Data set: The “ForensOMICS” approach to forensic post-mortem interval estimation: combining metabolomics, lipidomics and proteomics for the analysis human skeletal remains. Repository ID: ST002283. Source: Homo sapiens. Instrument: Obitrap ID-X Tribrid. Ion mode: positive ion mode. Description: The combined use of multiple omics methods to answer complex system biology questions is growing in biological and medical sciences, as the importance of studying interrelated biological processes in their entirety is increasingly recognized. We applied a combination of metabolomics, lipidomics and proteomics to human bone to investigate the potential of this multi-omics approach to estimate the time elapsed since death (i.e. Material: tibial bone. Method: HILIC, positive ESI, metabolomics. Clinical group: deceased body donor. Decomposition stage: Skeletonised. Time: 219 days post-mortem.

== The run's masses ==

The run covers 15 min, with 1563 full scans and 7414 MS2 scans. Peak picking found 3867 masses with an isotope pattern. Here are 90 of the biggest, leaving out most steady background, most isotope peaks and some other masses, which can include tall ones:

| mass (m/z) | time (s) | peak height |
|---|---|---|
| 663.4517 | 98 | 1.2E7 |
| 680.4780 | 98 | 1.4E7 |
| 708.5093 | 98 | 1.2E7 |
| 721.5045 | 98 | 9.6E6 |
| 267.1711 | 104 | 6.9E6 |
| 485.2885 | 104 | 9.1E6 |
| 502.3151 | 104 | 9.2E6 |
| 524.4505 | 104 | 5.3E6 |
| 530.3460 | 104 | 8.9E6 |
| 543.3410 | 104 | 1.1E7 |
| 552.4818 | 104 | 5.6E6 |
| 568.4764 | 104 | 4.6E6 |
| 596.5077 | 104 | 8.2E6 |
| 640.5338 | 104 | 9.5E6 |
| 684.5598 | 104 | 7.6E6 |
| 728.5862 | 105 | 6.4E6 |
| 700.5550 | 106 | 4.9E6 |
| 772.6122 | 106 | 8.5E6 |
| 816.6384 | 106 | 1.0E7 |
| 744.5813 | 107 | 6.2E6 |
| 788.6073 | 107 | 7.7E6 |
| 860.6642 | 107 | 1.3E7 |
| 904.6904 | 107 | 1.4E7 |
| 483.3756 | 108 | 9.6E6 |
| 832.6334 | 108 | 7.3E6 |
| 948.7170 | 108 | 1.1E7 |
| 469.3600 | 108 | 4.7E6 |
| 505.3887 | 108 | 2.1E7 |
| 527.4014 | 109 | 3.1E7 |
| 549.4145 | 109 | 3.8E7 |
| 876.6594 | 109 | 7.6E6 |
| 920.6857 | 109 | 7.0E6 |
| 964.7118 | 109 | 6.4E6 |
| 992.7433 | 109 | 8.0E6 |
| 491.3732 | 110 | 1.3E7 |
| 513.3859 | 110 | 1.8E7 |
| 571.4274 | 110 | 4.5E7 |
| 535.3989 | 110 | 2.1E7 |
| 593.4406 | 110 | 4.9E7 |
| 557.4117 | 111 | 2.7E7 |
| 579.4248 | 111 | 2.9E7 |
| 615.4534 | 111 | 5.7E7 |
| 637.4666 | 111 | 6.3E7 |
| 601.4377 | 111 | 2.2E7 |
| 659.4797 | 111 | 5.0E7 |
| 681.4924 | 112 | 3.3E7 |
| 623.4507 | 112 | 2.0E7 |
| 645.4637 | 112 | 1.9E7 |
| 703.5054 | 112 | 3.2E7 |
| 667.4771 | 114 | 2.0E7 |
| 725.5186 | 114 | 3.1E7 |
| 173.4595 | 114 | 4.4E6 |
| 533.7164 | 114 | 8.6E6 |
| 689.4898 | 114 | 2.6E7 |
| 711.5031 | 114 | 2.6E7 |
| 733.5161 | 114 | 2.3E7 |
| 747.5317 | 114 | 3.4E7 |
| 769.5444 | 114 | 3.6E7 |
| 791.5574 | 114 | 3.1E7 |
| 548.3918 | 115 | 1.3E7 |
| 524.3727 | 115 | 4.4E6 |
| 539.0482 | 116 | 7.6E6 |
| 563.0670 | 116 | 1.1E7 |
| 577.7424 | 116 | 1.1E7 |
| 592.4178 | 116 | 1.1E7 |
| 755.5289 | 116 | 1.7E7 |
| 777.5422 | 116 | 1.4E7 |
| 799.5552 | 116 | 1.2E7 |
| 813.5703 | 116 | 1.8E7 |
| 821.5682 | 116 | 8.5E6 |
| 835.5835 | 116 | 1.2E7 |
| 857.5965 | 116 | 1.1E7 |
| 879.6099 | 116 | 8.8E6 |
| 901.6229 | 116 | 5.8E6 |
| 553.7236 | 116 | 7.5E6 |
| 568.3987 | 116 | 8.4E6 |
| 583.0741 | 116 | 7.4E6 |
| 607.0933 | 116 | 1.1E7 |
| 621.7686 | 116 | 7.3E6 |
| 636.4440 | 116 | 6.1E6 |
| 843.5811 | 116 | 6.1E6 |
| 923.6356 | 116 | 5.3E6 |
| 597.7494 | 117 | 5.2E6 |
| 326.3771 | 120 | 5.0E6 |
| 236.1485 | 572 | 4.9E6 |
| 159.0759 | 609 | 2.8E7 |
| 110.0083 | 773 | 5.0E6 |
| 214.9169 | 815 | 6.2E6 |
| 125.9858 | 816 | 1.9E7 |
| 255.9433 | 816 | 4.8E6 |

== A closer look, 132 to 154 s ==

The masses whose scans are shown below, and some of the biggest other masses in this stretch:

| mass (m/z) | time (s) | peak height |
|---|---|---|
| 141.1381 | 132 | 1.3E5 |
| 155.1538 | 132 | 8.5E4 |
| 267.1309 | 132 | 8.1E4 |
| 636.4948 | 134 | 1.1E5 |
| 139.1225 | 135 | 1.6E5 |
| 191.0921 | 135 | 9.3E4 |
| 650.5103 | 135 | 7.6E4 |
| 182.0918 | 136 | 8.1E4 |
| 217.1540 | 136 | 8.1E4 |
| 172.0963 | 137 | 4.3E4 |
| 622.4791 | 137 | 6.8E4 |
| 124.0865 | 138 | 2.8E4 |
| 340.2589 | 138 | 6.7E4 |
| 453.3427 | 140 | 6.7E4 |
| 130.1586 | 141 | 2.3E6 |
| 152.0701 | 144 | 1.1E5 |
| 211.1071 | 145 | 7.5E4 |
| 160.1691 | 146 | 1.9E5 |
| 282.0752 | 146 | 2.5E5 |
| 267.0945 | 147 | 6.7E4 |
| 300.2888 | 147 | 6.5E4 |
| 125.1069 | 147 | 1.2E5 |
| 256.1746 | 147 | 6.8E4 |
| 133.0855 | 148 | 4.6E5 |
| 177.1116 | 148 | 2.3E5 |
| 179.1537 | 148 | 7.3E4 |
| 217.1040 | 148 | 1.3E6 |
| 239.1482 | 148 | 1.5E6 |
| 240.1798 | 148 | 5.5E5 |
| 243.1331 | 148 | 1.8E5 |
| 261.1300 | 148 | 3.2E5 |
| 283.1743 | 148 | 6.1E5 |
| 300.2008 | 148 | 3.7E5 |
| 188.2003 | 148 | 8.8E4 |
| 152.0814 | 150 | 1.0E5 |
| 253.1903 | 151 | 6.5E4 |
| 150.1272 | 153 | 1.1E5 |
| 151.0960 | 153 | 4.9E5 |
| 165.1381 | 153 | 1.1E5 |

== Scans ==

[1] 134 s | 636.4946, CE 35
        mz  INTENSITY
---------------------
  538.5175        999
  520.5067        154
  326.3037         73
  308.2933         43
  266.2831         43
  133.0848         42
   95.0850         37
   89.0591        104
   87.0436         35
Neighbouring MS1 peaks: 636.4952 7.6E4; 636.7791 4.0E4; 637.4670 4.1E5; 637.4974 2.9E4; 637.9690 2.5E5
Ion C34H71NO7P+, likely [M+H]+ of C34H70NO7P; structure open. (p = 0.88) Likely class: Sphingolipids. The spectrum may be mixed.

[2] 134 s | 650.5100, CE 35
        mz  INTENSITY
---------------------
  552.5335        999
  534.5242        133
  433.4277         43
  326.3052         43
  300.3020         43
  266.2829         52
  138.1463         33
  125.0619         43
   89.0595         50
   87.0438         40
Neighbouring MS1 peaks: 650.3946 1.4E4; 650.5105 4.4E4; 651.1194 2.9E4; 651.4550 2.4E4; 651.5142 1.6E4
Tentatively the lipid CerP 35:0;O3 (C35H72NO7P, [M+H]+). (p = 0.84)

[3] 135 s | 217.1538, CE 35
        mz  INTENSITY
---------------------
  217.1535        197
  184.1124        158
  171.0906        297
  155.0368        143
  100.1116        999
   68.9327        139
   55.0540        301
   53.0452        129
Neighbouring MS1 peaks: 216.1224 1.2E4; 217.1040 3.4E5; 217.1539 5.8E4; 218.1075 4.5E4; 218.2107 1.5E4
Ion formula probably C10H21N2O3+. (p = 0.52) The spectrum may be mixed.

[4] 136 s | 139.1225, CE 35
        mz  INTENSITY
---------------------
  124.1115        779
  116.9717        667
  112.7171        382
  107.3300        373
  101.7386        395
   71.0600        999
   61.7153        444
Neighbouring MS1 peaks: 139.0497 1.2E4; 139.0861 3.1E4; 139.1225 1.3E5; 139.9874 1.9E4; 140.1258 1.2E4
Ion C8H15N2+, likely [M+H]+ of C8H14N2; structure open. Some main peaks are unassigned, so the spectrum may be mixed.

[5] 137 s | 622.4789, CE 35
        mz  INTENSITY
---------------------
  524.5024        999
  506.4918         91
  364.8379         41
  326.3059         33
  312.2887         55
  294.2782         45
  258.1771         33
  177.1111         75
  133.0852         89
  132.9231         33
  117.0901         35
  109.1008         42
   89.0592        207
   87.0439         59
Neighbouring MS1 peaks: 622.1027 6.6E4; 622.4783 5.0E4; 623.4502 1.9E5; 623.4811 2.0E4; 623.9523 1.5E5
Ion C33H69NO7P+, likely [M+H]+ of C33H68NO7P; structure open. (p = 0.79) The spectrum may be mixed.

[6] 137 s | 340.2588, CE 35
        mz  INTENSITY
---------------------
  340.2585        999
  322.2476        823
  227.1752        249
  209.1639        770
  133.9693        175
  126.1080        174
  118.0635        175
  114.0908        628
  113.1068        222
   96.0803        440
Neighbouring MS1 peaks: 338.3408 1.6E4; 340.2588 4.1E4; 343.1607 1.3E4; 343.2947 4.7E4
Likely O=C1CCCCCNC(=O)CCCCCNC(=O)CCCCCN1 (C18H33N3O3, [M+H]+). (p = 0.74). Likely class: Lactams.
Chance of each structure for C18H33N3O3 [M+H]+:
- 0.74 O=C1CCCCCNC(=O)CCCCCNC(=O)CCCCCN1
- 0.26 something else

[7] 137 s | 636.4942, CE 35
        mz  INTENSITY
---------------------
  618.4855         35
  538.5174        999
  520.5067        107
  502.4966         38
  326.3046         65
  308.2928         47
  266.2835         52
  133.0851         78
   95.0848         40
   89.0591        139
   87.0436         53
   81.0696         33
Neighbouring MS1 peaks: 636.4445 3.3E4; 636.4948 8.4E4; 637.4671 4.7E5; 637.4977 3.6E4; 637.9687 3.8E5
Ion C34H71NO7P+, likely [M+H]+ of C34H70NO7P; structure open. (p = 0.87) Likely class: Sphingolipids.

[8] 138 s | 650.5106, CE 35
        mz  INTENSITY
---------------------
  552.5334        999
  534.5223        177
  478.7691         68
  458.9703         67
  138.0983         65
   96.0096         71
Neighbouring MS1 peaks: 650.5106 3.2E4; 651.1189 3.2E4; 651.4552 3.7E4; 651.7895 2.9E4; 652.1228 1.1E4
Tentatively the lipid CerP 35:0;O3 (C35H72NO7P, [M+H]+). This scan alone may not settle the call. (p = 0.80) The spectrum may be mixed.

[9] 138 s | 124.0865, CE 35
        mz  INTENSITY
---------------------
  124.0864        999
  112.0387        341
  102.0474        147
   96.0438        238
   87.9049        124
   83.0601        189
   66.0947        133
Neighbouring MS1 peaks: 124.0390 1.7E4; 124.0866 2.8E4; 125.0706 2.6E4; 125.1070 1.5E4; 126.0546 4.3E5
Ion formula probably C6H10N3+. The spectrum may be mixed.

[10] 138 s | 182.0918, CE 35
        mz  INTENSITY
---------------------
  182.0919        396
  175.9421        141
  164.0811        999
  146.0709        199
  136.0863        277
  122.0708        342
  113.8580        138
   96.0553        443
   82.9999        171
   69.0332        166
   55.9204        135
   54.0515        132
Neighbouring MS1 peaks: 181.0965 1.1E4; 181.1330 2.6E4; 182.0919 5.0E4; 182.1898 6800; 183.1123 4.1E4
The ion is C8H12N3O2+. (p = 1.00)

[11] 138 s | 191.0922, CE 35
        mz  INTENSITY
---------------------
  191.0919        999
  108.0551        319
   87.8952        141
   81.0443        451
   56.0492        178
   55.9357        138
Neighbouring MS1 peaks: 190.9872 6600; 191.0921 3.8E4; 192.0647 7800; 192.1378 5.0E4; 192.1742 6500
Ion C9H11N4O+, likely [M+H]+ of C9H10N4O; structure open. (p = 0.73)

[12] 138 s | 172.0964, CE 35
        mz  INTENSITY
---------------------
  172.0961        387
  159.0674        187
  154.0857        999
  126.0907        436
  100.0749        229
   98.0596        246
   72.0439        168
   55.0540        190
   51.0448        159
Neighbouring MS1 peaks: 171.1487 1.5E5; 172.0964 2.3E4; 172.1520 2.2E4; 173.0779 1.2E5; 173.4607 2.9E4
Ion C8H14NO3+, likely [M+H]+ of C8H13NO3; structure open. (p = 0.93).
Chance of each structure for C8H13NO3 [M+H]+:
- 0.16 4-oxo-4-pyrrolidin-1-ylbutanoic acid, O=C(O)CCC(=O)N1CCCC1
- 0.04 4-(2-oxopyrrolidin-1-yl)butanoic acid, O=C(O)CCCN1CCCC1=O
- 0.80 something else

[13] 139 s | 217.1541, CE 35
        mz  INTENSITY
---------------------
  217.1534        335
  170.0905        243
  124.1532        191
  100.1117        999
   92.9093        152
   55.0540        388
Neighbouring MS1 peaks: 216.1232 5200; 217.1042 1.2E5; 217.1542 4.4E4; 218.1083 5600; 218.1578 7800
Ion formula probably C10H21N2O3+. (p = 0.84) Likely class: Carboxylic acids and derivatives. The spectrum may be mixed.

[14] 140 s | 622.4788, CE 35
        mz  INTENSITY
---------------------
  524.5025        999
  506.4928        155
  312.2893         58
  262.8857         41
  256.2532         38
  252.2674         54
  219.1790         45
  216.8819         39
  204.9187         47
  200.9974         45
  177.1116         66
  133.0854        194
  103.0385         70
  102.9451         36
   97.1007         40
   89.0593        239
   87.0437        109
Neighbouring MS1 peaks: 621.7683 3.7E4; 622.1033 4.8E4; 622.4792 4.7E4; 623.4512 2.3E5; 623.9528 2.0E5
Ion C33H69NO7P+, likely [M+H]+ of C33H68NO7P; structure open. (p = 0.79) The spectrum may be mixed.

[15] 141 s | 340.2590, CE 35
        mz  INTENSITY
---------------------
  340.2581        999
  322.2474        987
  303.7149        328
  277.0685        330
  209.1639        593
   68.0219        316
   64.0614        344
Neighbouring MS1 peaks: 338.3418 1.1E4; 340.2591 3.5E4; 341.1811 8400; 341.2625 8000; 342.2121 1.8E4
Ion C18H34N3O3+, likely [M+H]+ of C18H33N3O3; structure open. This scan alone may not settle the call. (p = 0.77).
Chance of each structure for C18H33N3O3 [M+H]+:
- 0.35 O=C1CCCCCNC(=O)CCCCCNC(=O)CCCCCN1
- 0.03 1-[4,6-bis(1-hydroxypentyl)-1,3,5-triazin-2-yl]pentan-1-ol, CCCCC(O)c1nc(C(O)CCCC)nc(C(O)CCCC)n1
- 0.62 something else

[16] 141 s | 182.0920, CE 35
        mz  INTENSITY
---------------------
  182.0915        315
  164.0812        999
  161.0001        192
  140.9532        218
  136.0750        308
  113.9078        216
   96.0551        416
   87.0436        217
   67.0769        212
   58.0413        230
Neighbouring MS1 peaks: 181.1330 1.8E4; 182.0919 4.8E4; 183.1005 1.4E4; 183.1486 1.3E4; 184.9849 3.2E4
Ion formula probably C8H12N3O2+. (p = 0.52)

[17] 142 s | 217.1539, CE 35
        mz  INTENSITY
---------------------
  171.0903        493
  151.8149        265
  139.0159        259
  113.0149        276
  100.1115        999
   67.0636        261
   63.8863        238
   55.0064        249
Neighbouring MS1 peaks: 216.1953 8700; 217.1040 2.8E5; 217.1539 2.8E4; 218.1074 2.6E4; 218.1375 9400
Ion formula probably C10H21N2O3+. This scan alone may not settle the call. The spectrum may be mixed.

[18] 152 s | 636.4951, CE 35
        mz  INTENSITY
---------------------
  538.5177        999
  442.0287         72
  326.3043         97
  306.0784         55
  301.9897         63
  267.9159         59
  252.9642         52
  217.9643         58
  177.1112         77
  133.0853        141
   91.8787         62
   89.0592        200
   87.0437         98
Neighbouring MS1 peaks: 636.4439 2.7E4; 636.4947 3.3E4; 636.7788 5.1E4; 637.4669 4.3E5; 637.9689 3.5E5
Ion C34H71NO7P+, likely [M+H]+ of C34H70NO7P; structure open. (p = 0.85) Likely class: Sphingolipids. The spectrum may be mixed.

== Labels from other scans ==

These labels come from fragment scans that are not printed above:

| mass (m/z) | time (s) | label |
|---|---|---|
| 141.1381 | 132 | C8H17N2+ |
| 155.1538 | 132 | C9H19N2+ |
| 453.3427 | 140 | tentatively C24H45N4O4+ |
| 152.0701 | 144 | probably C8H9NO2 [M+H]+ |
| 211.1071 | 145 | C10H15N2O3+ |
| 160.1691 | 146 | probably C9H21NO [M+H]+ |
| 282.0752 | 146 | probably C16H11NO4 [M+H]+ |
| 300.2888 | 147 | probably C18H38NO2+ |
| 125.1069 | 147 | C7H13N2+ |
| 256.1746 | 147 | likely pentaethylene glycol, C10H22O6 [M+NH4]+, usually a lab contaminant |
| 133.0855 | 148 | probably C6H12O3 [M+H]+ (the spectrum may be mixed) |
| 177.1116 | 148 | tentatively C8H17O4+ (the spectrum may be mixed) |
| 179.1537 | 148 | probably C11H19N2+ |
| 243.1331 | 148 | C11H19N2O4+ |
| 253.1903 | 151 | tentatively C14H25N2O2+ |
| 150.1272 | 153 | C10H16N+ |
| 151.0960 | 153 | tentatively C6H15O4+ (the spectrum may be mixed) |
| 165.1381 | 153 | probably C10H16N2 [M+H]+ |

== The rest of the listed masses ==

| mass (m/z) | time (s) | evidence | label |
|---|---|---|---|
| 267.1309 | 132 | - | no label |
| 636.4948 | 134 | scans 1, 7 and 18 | probably C34H70NO7P [M+H]+ (the spectrum may be mixed) |
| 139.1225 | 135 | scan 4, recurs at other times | probably C8H14N2 [M+H]+ (the spectrum may be mixed) (perhaps background, or a peak's tail) |
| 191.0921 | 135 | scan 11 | probably C9H10N4O [M+H]+ |
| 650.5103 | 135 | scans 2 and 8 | tentatively CerP 35:0;O3, C35H72NO7P [M+H]+ |
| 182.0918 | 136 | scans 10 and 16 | C8H12N3O2+ |
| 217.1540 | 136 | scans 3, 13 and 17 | tentatively C10H21N2O3+ (the spectrum may be mixed) |
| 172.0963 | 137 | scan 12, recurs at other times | probably C8H13NO3 [M+H]+ (perhaps background, or a peak's tail) |
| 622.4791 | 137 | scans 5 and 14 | probably C33H68NO7P [M+H]+ (the spectrum may be mixed) |
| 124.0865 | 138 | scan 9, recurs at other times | tentatively C6H10N3+ (the spectrum may be mixed) (perhaps background, or a peak's tail) |
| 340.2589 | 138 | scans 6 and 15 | likely O=C1CCCCCNC(=O)CCCCCNC(=O)CCCCCN1, C18H33N3O3 [M+H]+, usually a lab contaminant |
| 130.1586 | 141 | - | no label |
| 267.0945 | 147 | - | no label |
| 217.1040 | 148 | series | probably an ethoxylated polymer, in a series 44.026 Da apart in neutral mass |
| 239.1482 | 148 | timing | probably [M+H]+ of the molecule that gives 256.1746 (likely pentaethylene glycol), usually a lab contaminant |
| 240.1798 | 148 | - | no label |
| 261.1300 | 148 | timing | probably [M+Na]+ of the molecule that gives 256.1746 (likely pentaethylene glycol), usually a lab contaminant |
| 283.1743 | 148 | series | probably an ethoxylated polymer, in a series 44.026 Da apart in neutral mass |
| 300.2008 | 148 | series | probably an ethoxylated polymer, in a series 44.026 Da apart in neutral mass |
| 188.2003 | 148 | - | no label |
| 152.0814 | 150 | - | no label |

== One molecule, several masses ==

- At 147 s, 3 masses probably come from one molecule, likely pentaethylene glycol (C10H22O6), usually a lab contaminant: 256.1746 [M+NH4]+, 239.1482 [M+H]+ and 261.1300 [M+Na]+.